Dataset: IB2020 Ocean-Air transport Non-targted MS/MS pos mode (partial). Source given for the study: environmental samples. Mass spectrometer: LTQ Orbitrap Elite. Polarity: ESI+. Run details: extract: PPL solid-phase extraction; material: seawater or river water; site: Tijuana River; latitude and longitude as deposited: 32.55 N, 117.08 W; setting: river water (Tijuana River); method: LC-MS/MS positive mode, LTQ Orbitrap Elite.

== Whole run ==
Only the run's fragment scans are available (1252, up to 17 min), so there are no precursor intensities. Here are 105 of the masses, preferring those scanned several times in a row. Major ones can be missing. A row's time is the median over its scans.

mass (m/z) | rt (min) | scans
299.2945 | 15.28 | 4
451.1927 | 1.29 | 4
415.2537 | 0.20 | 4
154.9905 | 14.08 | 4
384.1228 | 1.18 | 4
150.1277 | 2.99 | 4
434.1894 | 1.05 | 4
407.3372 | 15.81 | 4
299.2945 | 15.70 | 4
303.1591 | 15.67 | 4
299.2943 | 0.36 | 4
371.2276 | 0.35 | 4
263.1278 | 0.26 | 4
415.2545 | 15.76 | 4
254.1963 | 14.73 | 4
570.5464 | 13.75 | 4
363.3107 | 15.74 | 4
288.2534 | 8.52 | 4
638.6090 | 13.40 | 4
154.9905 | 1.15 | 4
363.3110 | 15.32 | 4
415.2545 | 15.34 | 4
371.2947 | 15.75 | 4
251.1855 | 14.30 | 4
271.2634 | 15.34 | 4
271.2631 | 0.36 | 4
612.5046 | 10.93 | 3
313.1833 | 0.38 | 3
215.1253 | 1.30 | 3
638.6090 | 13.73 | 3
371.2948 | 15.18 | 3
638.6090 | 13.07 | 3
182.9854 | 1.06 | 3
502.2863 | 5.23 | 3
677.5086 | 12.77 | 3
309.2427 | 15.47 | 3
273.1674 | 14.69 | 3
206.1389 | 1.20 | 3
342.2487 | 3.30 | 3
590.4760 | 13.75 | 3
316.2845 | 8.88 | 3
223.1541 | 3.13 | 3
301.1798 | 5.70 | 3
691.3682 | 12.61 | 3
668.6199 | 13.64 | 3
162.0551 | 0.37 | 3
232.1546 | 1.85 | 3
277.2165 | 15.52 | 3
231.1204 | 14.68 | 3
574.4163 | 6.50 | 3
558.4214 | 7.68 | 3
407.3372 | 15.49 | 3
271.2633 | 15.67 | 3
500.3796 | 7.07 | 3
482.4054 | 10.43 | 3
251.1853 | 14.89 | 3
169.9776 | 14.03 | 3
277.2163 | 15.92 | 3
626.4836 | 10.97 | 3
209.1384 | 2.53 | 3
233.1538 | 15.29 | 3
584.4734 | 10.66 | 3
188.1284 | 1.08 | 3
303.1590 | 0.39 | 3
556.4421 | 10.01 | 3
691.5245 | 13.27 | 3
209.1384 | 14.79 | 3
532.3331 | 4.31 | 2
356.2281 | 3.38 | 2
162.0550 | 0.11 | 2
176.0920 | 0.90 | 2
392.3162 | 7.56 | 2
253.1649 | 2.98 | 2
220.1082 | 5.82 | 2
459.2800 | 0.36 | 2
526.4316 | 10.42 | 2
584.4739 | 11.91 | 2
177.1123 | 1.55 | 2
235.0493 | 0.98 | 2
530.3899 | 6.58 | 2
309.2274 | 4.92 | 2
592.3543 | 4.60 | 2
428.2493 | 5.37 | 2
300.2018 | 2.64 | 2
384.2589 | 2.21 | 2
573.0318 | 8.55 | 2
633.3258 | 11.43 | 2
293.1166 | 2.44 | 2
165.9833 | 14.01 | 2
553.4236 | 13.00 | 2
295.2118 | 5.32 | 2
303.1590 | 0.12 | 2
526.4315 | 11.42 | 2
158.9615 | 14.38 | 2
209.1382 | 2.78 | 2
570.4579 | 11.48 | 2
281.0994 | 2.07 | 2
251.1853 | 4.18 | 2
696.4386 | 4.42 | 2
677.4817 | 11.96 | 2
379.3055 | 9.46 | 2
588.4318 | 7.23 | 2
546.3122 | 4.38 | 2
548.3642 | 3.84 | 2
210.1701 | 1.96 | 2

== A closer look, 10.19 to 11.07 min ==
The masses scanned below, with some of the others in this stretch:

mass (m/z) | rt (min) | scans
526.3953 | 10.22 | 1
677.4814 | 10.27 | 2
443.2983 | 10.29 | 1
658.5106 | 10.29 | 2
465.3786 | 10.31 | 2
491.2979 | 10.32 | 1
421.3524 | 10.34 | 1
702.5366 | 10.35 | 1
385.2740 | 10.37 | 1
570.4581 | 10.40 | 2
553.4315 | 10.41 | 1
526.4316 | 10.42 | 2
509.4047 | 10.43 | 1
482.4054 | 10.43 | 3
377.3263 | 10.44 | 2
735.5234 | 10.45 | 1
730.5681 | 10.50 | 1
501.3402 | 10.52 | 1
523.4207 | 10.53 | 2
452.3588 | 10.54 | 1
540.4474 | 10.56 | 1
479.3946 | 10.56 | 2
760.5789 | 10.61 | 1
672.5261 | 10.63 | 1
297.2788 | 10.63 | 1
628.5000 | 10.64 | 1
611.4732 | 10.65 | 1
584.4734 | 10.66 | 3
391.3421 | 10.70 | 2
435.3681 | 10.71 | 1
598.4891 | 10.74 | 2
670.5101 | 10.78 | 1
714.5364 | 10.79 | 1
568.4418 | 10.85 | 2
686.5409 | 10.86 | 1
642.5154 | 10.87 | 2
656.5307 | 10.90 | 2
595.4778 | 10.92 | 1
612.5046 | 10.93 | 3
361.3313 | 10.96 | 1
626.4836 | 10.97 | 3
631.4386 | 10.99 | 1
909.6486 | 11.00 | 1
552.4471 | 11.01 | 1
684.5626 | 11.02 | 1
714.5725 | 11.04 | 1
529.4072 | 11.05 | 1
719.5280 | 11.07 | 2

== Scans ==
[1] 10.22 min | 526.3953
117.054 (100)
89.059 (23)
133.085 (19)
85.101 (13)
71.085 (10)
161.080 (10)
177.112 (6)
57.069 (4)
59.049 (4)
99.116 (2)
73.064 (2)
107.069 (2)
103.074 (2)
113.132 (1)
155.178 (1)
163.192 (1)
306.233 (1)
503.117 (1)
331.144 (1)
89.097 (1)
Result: Likely formula C26H52O9 ([M+NH4]+, ion C26H56NO9+). Class: Carboxylic acids and derivatives.
Candidates for C26H52O9 [M+NH4]+, with the chance of each:
  CCCCCCCCCCCOCCOCCOCCOCCOCCOCCOCC(=O)OC (in silico): 0.22
  not listed: 0.78
Annotated peaks:
  m/z 57.069 C4H9+
  m/z 59.049 C3H7O+
  m/z 71.085 C5H11+
  m/z 85.101 C6H13+
  m/z 89.059 C4H9O2+
  m/z 117.054 C5H9O3+
  m/z 161.080 C7H13O4+
  m/z 177.112 C8H17O4+

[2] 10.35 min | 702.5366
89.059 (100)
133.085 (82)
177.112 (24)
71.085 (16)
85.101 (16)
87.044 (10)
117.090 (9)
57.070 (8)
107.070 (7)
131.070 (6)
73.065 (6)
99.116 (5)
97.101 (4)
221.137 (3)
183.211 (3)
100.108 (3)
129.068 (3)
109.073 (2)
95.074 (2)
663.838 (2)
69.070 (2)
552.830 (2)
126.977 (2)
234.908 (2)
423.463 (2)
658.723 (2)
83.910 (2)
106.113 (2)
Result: Likely formula C35H72O12 ([M+NH4]+, ion C35H76NO12+). Class: Organooxygen compounds.
Annotated peaks:
  m/z 57.070 C4H9+
  m/z 71.085 C5H11+
  m/z 73.065 C4H9O+
  m/z 85.101 C6H13+
  m/z 87.044 C4H7O2+
  m/z 89.059 C4H9O2+
  m/z 99.116 C7H15+
  m/z 107.070 C4H11O3+
  m/z 117.090 C6H13O2+
  m/z 131.070 C6H11O3+
  m/z 177.112 C8H17O4+

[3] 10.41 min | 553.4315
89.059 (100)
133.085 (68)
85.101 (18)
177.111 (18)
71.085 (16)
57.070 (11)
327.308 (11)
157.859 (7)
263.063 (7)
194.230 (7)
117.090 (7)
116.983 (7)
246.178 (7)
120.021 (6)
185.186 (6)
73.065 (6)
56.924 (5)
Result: Likely formula C29H60O9 ([M+H]+, ion C29H61O9+). Class: Organooxygen compounds.
Candidates for C29H60O9 [M+H]+, with the chance of each:
  CCCCCCCCCCCCCOCCOCCOCCOCCOCCOCCOCCOCCO: 0.27
  CCCCCCC(C)CCCCCOCCOCCOCCOCCOCCOCCOCCOCCO (in silico): 0.03
  not listed: 0.70
Annotated peaks:
  m/z 57.070 C4H9+
  m/z 71.085 C5H11+
  m/z 73.065 C4H9O+
  m/z 85.101 C6H13+
  m/z 89.059 C4H9O2+
  m/z 117.090 C6H13O2+
  m/z 177.111 C8H17O4+

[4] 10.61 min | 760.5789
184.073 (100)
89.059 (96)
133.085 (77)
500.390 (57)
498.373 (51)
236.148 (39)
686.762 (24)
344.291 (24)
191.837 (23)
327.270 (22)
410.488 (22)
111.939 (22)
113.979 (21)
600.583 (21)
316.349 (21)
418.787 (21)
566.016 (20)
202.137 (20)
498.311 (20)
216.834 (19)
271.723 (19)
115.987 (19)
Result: By mass alone: 89.059 C4H9O2+.

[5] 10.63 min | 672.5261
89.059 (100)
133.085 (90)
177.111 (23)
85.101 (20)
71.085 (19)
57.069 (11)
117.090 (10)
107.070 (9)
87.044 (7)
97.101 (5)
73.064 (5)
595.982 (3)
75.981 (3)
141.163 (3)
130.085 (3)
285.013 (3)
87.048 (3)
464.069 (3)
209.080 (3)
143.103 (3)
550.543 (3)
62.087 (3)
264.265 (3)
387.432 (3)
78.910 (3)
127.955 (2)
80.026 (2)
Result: Tentatively CCCCCCCCCCCCCCOCCOCCOCCOCCOCCOCCOCCOCCOCCOCCO or a related isomer (C34H70O11, [M+NH4]+). Class: Organooxygen compounds.
Candidates for C34H70O11 [M+NH4]+, with the chance of each:
  CCCCCCCCCCCCCCOCCOCCOCCOCCOCCOCCOCCOCCOCCOCCO: 0.43
  not listed: 0.57
Annotated peaks:
  m/z 57.069 C4H9+
  m/z 71.085 C5H11+
  m/z 73.064 C4H9O+
  m/z 85.101 C6H13+
  m/z 87.044 C4H7O2+
  m/z 89.059 C4H9O2+
  m/z 97.101 C7H13+
  m/z 107.070 C4H11O3+
  m/z 117.090 C6H13O2+
  m/z 177.111 C8H17O4+

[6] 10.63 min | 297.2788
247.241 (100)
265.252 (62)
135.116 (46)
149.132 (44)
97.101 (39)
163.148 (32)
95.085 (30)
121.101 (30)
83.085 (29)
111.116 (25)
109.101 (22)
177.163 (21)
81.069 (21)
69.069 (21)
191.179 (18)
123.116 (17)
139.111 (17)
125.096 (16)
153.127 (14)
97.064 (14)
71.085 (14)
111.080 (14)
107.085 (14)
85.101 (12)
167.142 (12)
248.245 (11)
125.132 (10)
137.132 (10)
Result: Likely formula C19H36O2 ([M+H]+, ion C19H37O2+). Class: Fatty Acyls.
Annotated peaks:
  m/z 69.069 C5H9+
  m/z 71.085 C5H11+
  m/z 81.069 C6H9+
  m/z 83.085 C6H11+
  m/z 85.101 C6H13+
  m/z 95.085 C7H11+
  m/z 97.064 C6H9O+
  m/z 97.101 C7H13+
  m/z 107.085 C8H11+
  m/z 109.101 C8H13+
  m/z 111.080 C7H11O+
  m/z 111.116 C8H15+
  m/z 121.101 C9H13+
  m/z 123.116 C9H15+
  m/z 125.096 C8H13O+
  m/z 125.132 C9H17+
  m/z 135.116 C10H15+
  m/z 137.132 C10H17+
  m/z 139.111 C9H15O+
  m/z 149.132 C11H17+
  m/z 153.127 C10H17O+
  m/z 163.148 C12H19+
  m/z 167.142 C11H19O+
  m/z 247.241 C18H31+
  m/z 265.252 C18H33O+

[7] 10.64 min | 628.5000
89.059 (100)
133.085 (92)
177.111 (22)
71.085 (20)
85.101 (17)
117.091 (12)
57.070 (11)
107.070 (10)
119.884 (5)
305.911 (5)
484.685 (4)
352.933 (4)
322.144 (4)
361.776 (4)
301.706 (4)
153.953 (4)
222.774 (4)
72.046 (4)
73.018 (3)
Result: Likely formula C32H66O10 ([M+NH4]+, ion C32H70NO10+). Class: Organooxygen compounds.
Annotated peaks:
  m/z 57.070 C4H9+
  m/z 71.085 C5H11+
  m/z 85.101 C6H13+
  m/z 89.059 C4H9O2+
  m/z 107.070 C4H11O3+
  m/z 117.091 C6H13O2+
  m/z 177.111 C8H17O4+

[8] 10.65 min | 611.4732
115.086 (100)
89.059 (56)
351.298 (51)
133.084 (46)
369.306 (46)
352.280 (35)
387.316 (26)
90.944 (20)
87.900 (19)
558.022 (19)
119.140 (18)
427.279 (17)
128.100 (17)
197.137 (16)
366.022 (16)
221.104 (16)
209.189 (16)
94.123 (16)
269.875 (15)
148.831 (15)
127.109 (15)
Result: The ion is C32H67O10+. Another ion of the same compound would help confirm this.

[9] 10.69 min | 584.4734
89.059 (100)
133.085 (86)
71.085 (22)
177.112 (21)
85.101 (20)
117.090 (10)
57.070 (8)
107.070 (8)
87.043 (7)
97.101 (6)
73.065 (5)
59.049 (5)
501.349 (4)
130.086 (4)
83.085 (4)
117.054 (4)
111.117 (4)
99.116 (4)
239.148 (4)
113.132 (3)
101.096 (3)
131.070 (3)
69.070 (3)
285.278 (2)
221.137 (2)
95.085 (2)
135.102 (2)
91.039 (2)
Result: Tentatively CCCCCCCCCCCCCCOCCOCCOCCOCCOCCOCCOCCOCCO or a related isomer (C30H62O9, [M+NH4]+). Class: Organooxygen compounds.
Candidates for C30H62O9 [M+NH4]+, with the chance of each:
  CCCCCCCCCCCCCCOCCOCCOCCOCCOCCOCCOCCOCCO: 0.42
  not listed: 0.58
Annotated peaks:
  m/z 57.070 C4H9+
  m/z 59.049 C3H7O+
  m/z 71.085 C5H11+
  m/z 73.065 C4H9O+
  m/z 83.085 C6H11+
  m/z 85.101 C6H13+
  m/z 87.043 C4H7O2+
  m/z 89.059 C4H9O2+
  m/z 97.101 C7H13+
  m/z 107.070 C4H11O3+
  m/z 117.054 C5H9O3+
  m/z 117.090 C6H13O2+
  m/z 177.112 C8H17O4+

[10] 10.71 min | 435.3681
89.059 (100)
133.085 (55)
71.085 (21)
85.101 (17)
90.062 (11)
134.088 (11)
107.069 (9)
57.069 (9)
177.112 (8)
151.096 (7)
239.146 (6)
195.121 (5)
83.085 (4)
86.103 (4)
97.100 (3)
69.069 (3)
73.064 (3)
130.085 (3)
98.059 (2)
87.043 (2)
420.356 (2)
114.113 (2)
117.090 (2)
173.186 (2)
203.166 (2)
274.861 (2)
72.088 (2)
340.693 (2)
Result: Tentatively CCCCCCCCCCCCCCOCCOCCOCCOCCOCCO or a related isomer (C24H50O6, [M+H]+). Class: Organooxygen compounds.
Annotated peaks:
  m/z 57.069 C4H9+
  m/z 71.085 C5H11+
  m/z 83.085 C6H11+
  m/z 85.101 C6H13+
  m/z 107.069 C4H11O3+
  m/z 151.096 C6H15O4+

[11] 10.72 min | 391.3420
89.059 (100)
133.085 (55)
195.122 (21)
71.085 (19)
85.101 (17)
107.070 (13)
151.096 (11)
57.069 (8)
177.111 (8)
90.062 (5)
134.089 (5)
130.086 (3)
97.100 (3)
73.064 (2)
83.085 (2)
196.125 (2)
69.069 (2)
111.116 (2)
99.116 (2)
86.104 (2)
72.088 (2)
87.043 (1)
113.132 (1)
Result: Tentatively 2-[2-[2-(2-tetradecoxyethoxy)ethoxy]ethoxy]ethanol, CCCCCCCCCCCCCCOCCOCCOCCOCCO or a related isomer (C22H46O5, [M+H]+). Class: Organooxygen compounds.
Annotated peaks:
  m/z 57.069 C4H9+
  m/z 71.085 C5H11+
  m/z 85.101 C6H13+
  m/z 107.070 C4H11O3+
  m/z 151.096 C6H15O4+
  m/z 195.122 C8H19O5+

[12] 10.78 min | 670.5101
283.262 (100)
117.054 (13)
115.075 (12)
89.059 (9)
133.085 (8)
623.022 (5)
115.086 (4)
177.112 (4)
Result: Likely formula C34H68O11 ([M+NH4]+, ion C34H72NO11+). Class: Fatty Acyls.
Candidates for C34H68O11 [M+NH4]+, with the chance of each:
  CCCCCCCCCCCCCCCC(=O)OCCOCCOCCOCCOCCOCCOCCOCCOCCO: 0.51
  not listed: 0.49
Annotated peaks:
  m/z 89.059 C4H9O2+
  m/z 115.075 C6H11O2+
  m/z 117.054 C5H9O3+
  m/z 177.112 C8H17O4+
  m/z 283.262 C18H35O2+

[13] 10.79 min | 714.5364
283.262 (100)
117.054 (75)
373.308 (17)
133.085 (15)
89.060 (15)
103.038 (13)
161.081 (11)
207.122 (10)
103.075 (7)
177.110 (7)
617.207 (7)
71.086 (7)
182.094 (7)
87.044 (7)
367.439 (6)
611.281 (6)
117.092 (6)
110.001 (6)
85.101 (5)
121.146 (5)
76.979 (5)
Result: Tentative composition C36H76NO12+.
Candidates for C36H72O12 [M+NH4]+, with the chance of each:
  CCCCCCCCCCCCCCCC(=O)OCCOCCOCCOCCOCCOCCOCCOCCOCCOCCO: 0.12
  not listed: 0.88
Annotated peaks:
  m/z 71.086 C5H11+
  m/z 85.101 C6H13+
  m/z 87.044 C4H7O2+
  m/z 89.060 C4H9O2+
  m/z 103.038 C4H7O3+
  m/z 103.075 C5H11O2+
  m/z 117.054 C5H9O3+
  m/z 161.081 C7H13O4+
  m/z 207.122 C9H19O5+
  m/z 283.262 C18H35O2+
  m/z 373.308 C25H41O2+

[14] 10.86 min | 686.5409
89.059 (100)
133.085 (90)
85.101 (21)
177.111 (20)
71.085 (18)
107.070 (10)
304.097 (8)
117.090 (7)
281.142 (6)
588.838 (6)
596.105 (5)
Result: Tentatively CCCCCCCCCCCCCCCOCCOCCOCCOCCOCCOCCOCCOCCOCCOCCO or a related isomer (C35H72O11, [M+NH4]+). Class: Organooxygen compounds.
Candidates for C35H72O11 [M+NH4]+, with the chance of each:
  CCCCCCCCCCCCCCCOCCOCCOCCOCCOCCOCCOCCOCCOCCOCCO: 0.40
  not listed: 0.60
Annotated peaks:
  m/z 71.085 C5H11+
  m/z 85.101 C6H13+
  m/z 89.059 C4H9O2+
  m/z 107.070 C4H11O3+
  m/z 117.090 C6H13O2+
  m/z 177.111 C8H17O4+

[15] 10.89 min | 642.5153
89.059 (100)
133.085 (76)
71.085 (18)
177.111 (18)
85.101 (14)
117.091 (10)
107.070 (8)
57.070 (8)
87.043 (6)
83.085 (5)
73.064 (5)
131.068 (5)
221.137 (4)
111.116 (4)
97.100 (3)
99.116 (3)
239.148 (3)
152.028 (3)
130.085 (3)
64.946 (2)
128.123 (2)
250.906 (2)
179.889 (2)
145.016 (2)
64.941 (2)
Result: Tentatively CCCCCCCCCCCCCCCOCCOCCOCCOCCOCCOCCOCCOCCOCCO or a related isomer (C33H68O10, [M+NH4]+). Class: Organooxygen compounds.
Annotated peaks:
  m/z 57.070 C4H9+
  m/z 71.085 C5H11+
  m/z 73.064 C4H9O+
  m/z 83.085 C6H11+
  m/z 85.101 C6H13+
  m/z 87.043 C4H7O2+
  m/z 89.059 C4H9O2+
  m/z 107.070 C4H11O3+
  m/z 117.091 C6H13O2+
  m/z 177.111 C8H17O4+
  m/z 221.137 C10H21O5+

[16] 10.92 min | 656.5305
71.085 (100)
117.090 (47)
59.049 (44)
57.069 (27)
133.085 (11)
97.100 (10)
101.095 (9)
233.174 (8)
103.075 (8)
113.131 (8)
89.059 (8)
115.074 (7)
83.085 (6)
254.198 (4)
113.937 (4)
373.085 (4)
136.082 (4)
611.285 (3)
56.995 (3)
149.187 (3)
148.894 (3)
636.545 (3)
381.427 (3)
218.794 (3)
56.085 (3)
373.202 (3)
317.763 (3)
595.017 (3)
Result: Likely formula C34H70O10 ([M+NH4]+, ion C34H74NO10+). Class: Organooxygen compounds.
Annotated peaks:
  m/z 57.069 C4H9+
  m/z 59.049 C3H7O+
  m/z 71.085 C5H11+
  m/z 83.085 C6H11+
  m/z 97.100 C7H13+
  m/z 101.095 C6H13O+
  m/z 103.075 C5H11O2+
  m/z 113.131 C8H17+
  m/z 115.074 C6H11O2+
  m/z 117.090 C6H13O2+
  m/z 233.174 C12H25O4+

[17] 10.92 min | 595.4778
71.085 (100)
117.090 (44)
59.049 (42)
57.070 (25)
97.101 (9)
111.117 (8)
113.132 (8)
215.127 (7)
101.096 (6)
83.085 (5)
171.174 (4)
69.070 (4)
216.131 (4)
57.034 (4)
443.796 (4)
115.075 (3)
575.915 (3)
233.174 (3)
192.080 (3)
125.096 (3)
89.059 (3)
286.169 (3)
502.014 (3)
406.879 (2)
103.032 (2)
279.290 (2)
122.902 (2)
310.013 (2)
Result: Likely formula C32H66O9 ([M+H]+, ion C32H67O9+). Class: Organooxygen compounds.
Candidates for C32H66O9 [M+H]+, with the chance of each:
  CCCCCCCCOCC(C)OCC(C)OCC(C)OCC(C)OCC(C)OCC(C)OCC(C)OCC(C)O (in silico): 0.10
  not listed: 0.90
Annotated peaks:
  m/z 57.070 C4H9+
  m/z 59.049 C3H7O+
  m/z 69.070 C5H9+
  m/z 71.085 C5H11+
  m/z 83.085 C6H11+
  m/z 97.101 C7H13+
  m/z 101.096 C6H13O+
  m/z 111.117 C8H15+
  m/z 113.132 C8H17+
  m/z 117.090 C6H13O2+
  m/z 171.174 C11H23O+
  m/z 215.127 C11H19O4+

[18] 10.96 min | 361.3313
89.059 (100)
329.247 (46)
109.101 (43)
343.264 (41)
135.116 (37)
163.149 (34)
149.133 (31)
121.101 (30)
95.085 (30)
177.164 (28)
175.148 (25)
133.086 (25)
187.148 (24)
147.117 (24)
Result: Likely formula C21H44O4 ([M+H]+, ion C21H45O4+). A better scan would help confirm this.
Candidates for C21H44O4 [M+H]+, with the chance of each:
  2-[2-(2-pentadecoxyethoxy)ethoxy]ethanol, CCCCCCCCCCCCCCCOCCOCCOCCO: 0.31
  1-[2-[2-(2-pentoxyethoxy)ethoxy]ethoxy]decane, CCCCCCCCCCOCCOCCOCCOCCCCC: 0.03
  1-[2-[2-(2-heptoxyethoxy)ethoxy]ethoxy]octane, CCCCCCCCOCCOCCOCCOCCCCCCC: 0.03
  not listed: 0.63
Annotated peaks:
  m/z 95.085 C7H11+
  m/z 109.101 C8H13+
  m/z 121.101 C9H13+
  m/z 135.116 C10H15+
  m/z 147.117 C11H15+
  m/z 149.133 C11H17+
  m/z 175.148 C13H19+
  m/z 177.164 C13H21+

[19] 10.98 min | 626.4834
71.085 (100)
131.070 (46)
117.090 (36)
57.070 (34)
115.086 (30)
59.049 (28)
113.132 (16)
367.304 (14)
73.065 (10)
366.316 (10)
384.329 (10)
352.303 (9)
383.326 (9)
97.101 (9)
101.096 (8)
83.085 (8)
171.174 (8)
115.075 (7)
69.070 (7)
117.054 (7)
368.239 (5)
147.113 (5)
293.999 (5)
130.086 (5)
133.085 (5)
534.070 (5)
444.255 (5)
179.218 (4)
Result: Likely formula C32H64O10 ([M+NH4]+, ion C32H68NO10+).
Annotated peaks:
  m/z 57.070 C4H9+
  m/z 59.049 C3H7O+
  m/z 69.070 C5H9+
  m/z 71.085 C5H11+
  m/z 73.065 C4H9O+
  m/z 83.085 C6H11+
  m/z 97.101 C7H13+
  m/z 101.096 C6H13O+
  m/z 113.132 C8H17+
  m/z 115.075 C6H11O2+
  m/z 117.054 C5H9O3+
  m/z 117.090 C6H13O2+
  m/z 131.070 C6H11O3+
  m/z 171.174 C11H23O+

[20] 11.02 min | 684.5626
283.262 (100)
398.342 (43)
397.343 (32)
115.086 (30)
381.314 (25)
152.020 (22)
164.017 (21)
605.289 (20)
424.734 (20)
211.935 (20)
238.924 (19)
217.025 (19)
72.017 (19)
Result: The ion is C36H78NO10+. A better scan would help confirm this.

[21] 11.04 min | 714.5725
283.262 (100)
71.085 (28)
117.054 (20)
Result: Tentative composition C37H80NO11+. Class: Organooxygen compounds. A better scan would help confirm this.
Annotated peaks:
  m/z 71.085 C5H11+
  m/z 117.054 C5H9O3+
  m/z 283.262 C18H35O2+

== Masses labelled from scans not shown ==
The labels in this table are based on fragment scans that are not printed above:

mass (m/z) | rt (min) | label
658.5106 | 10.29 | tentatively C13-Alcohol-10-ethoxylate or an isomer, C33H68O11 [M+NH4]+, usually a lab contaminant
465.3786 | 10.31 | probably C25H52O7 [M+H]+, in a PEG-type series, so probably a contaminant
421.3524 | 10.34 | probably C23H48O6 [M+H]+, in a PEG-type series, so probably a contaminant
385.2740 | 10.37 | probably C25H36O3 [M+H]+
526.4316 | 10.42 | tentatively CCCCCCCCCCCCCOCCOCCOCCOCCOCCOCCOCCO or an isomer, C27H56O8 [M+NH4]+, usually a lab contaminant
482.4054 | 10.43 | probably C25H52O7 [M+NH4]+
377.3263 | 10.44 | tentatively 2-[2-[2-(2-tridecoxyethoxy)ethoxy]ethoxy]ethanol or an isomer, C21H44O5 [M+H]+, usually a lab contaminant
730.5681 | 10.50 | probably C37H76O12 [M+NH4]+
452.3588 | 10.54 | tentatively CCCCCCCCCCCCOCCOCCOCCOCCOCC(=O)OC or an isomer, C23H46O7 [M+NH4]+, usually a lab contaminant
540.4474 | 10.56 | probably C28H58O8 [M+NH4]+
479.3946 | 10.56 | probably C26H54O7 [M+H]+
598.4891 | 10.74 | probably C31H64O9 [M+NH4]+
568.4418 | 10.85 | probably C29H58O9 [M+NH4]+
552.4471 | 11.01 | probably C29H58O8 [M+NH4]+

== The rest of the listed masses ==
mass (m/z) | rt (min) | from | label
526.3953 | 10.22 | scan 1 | probably C26H52O9 [M+NH4]+
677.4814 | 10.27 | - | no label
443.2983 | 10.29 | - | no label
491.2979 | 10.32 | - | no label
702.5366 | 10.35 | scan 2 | probably C35H72O12 [M+NH4]+
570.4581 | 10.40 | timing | probably [M+NH4]+ of the molecule that gives 553.4315 (C29H60O9), in a PEG-type series, so probably a contaminant
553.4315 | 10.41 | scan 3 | probably C29H60O9 [M+H]+, in a PEG-type series, so probably a contaminant
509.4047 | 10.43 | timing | probably [M+H]+ of the molecule that gives 526.4316 (tentatively CCCCCCCCCCCCCOCCOCCOCCOCCOCCOCCOCCO or an isomer), usually a lab contaminant
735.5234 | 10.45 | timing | probably [M+Na]+ of the molecule that gives 730.5681 (C37H76O12)
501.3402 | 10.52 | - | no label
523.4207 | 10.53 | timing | probably [M+H]+ of the molecule that gives 540.4474 (C28H58O8)
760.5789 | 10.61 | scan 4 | no label
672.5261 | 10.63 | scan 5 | tentatively CCCCCCCCCCCCCCOCCOCCOCCOCCOCCOCCOCCOCCOCCOCCO or an isomer, C34H70O11 [M+NH4]+, usually a lab contaminant
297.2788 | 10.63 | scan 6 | probably C19H36O2 [M+H]+
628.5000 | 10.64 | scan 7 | probably C32H66O10 [M+NH4]+
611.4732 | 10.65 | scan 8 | probably C32H67O10+
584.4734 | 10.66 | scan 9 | tentatively CCCCCCCCCCCCCCOCCOCCOCCOCCOCCOCCOCCOCCO or an isomer, C30H62O9 [M+NH4]+, usually a lab contaminant
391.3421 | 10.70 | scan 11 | tentatively 2-[2-[2-(2-tetradecoxyethoxy)ethoxy]ethoxy]ethanol or an isomer, C22H46O5 [M+H]+, usually a lab contaminant
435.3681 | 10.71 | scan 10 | tentatively CCCCCCCCCCCCCCOCCOCCOCCOCCOCCO or an isomer, C24H50O6 [M+H]+, usually a lab contaminant
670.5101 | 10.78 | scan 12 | probably C34H68O11 [M+NH4]+
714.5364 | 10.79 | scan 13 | tentatively C36H76NO12+
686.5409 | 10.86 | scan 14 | tentatively CCCCCCCCCCCCCCCOCCOCCOCCOCCOCCOCCOCCOCCOCCOCCO or an isomer, C35H72O11 [M+NH4]+, usually a lab contaminant
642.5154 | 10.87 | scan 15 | tentatively CCCCCCCCCCCCCCCOCCOCCOCCOCCOCCOCCOCCOCCOCCO or an isomer, C33H68O10 [M+NH4]+, usually a lab contaminant
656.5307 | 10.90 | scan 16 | probably C34H70O10 [M+NH4]+
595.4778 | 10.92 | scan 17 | probably C32H66O9 [M+H]+
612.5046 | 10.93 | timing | probably [M+NH4]+ of the molecule that gives 595.4778 (C32H66O9)
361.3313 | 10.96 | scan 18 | probably C21H44O4 [M+H]+
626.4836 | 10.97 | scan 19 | probably C32H64O10 [M+NH4]+
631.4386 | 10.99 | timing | probably [M+Na]+ of the molecule that gives 626.4836 (C32H64O10)
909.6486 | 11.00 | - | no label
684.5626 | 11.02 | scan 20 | probably C36H78NO10+
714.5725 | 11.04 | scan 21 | tentatively C37H80NO11+
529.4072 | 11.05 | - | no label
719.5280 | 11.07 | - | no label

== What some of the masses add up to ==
- At 10.41 min, 2 masses probably come from one molecule, C29H60O9, in a PEG-type series, so probably a contaminant: 553.4315 [M+H]+ and 570.4581 [M+NH4]+.
- At 10.42 min, 2 masses probably come from one molecule, tentatively CCCCCCCCCCCCCOCCOCCOCCOCCOCCOCCOCCO or an isomer (C27H56O8), usually a lab contaminant: 526.4316 [M+NH4]+ and 509.4047 [M+H]+.
- At 10.50 min, 2 masses probably come from one molecule, C37H76O12: 730.5681 [M+NH4]+ and 735.5234 [M+Na]+.
- At 10.56 min, 2 masses probably come from one molecule, C28H58O8: 540.4474 [M+NH4]+ and 523.4207 [M+H]+.
- At 10.92 min, 2 masses probably come from one molecule, C32H66O9: 595.4778 [M+H]+ and 612.5046 [M+NH4]+.
- At 10.97 min, 2 masses probably come from one molecule, C32H64O10: 626.4836 [M+NH4]+ and 631.4386 [M+Na]+.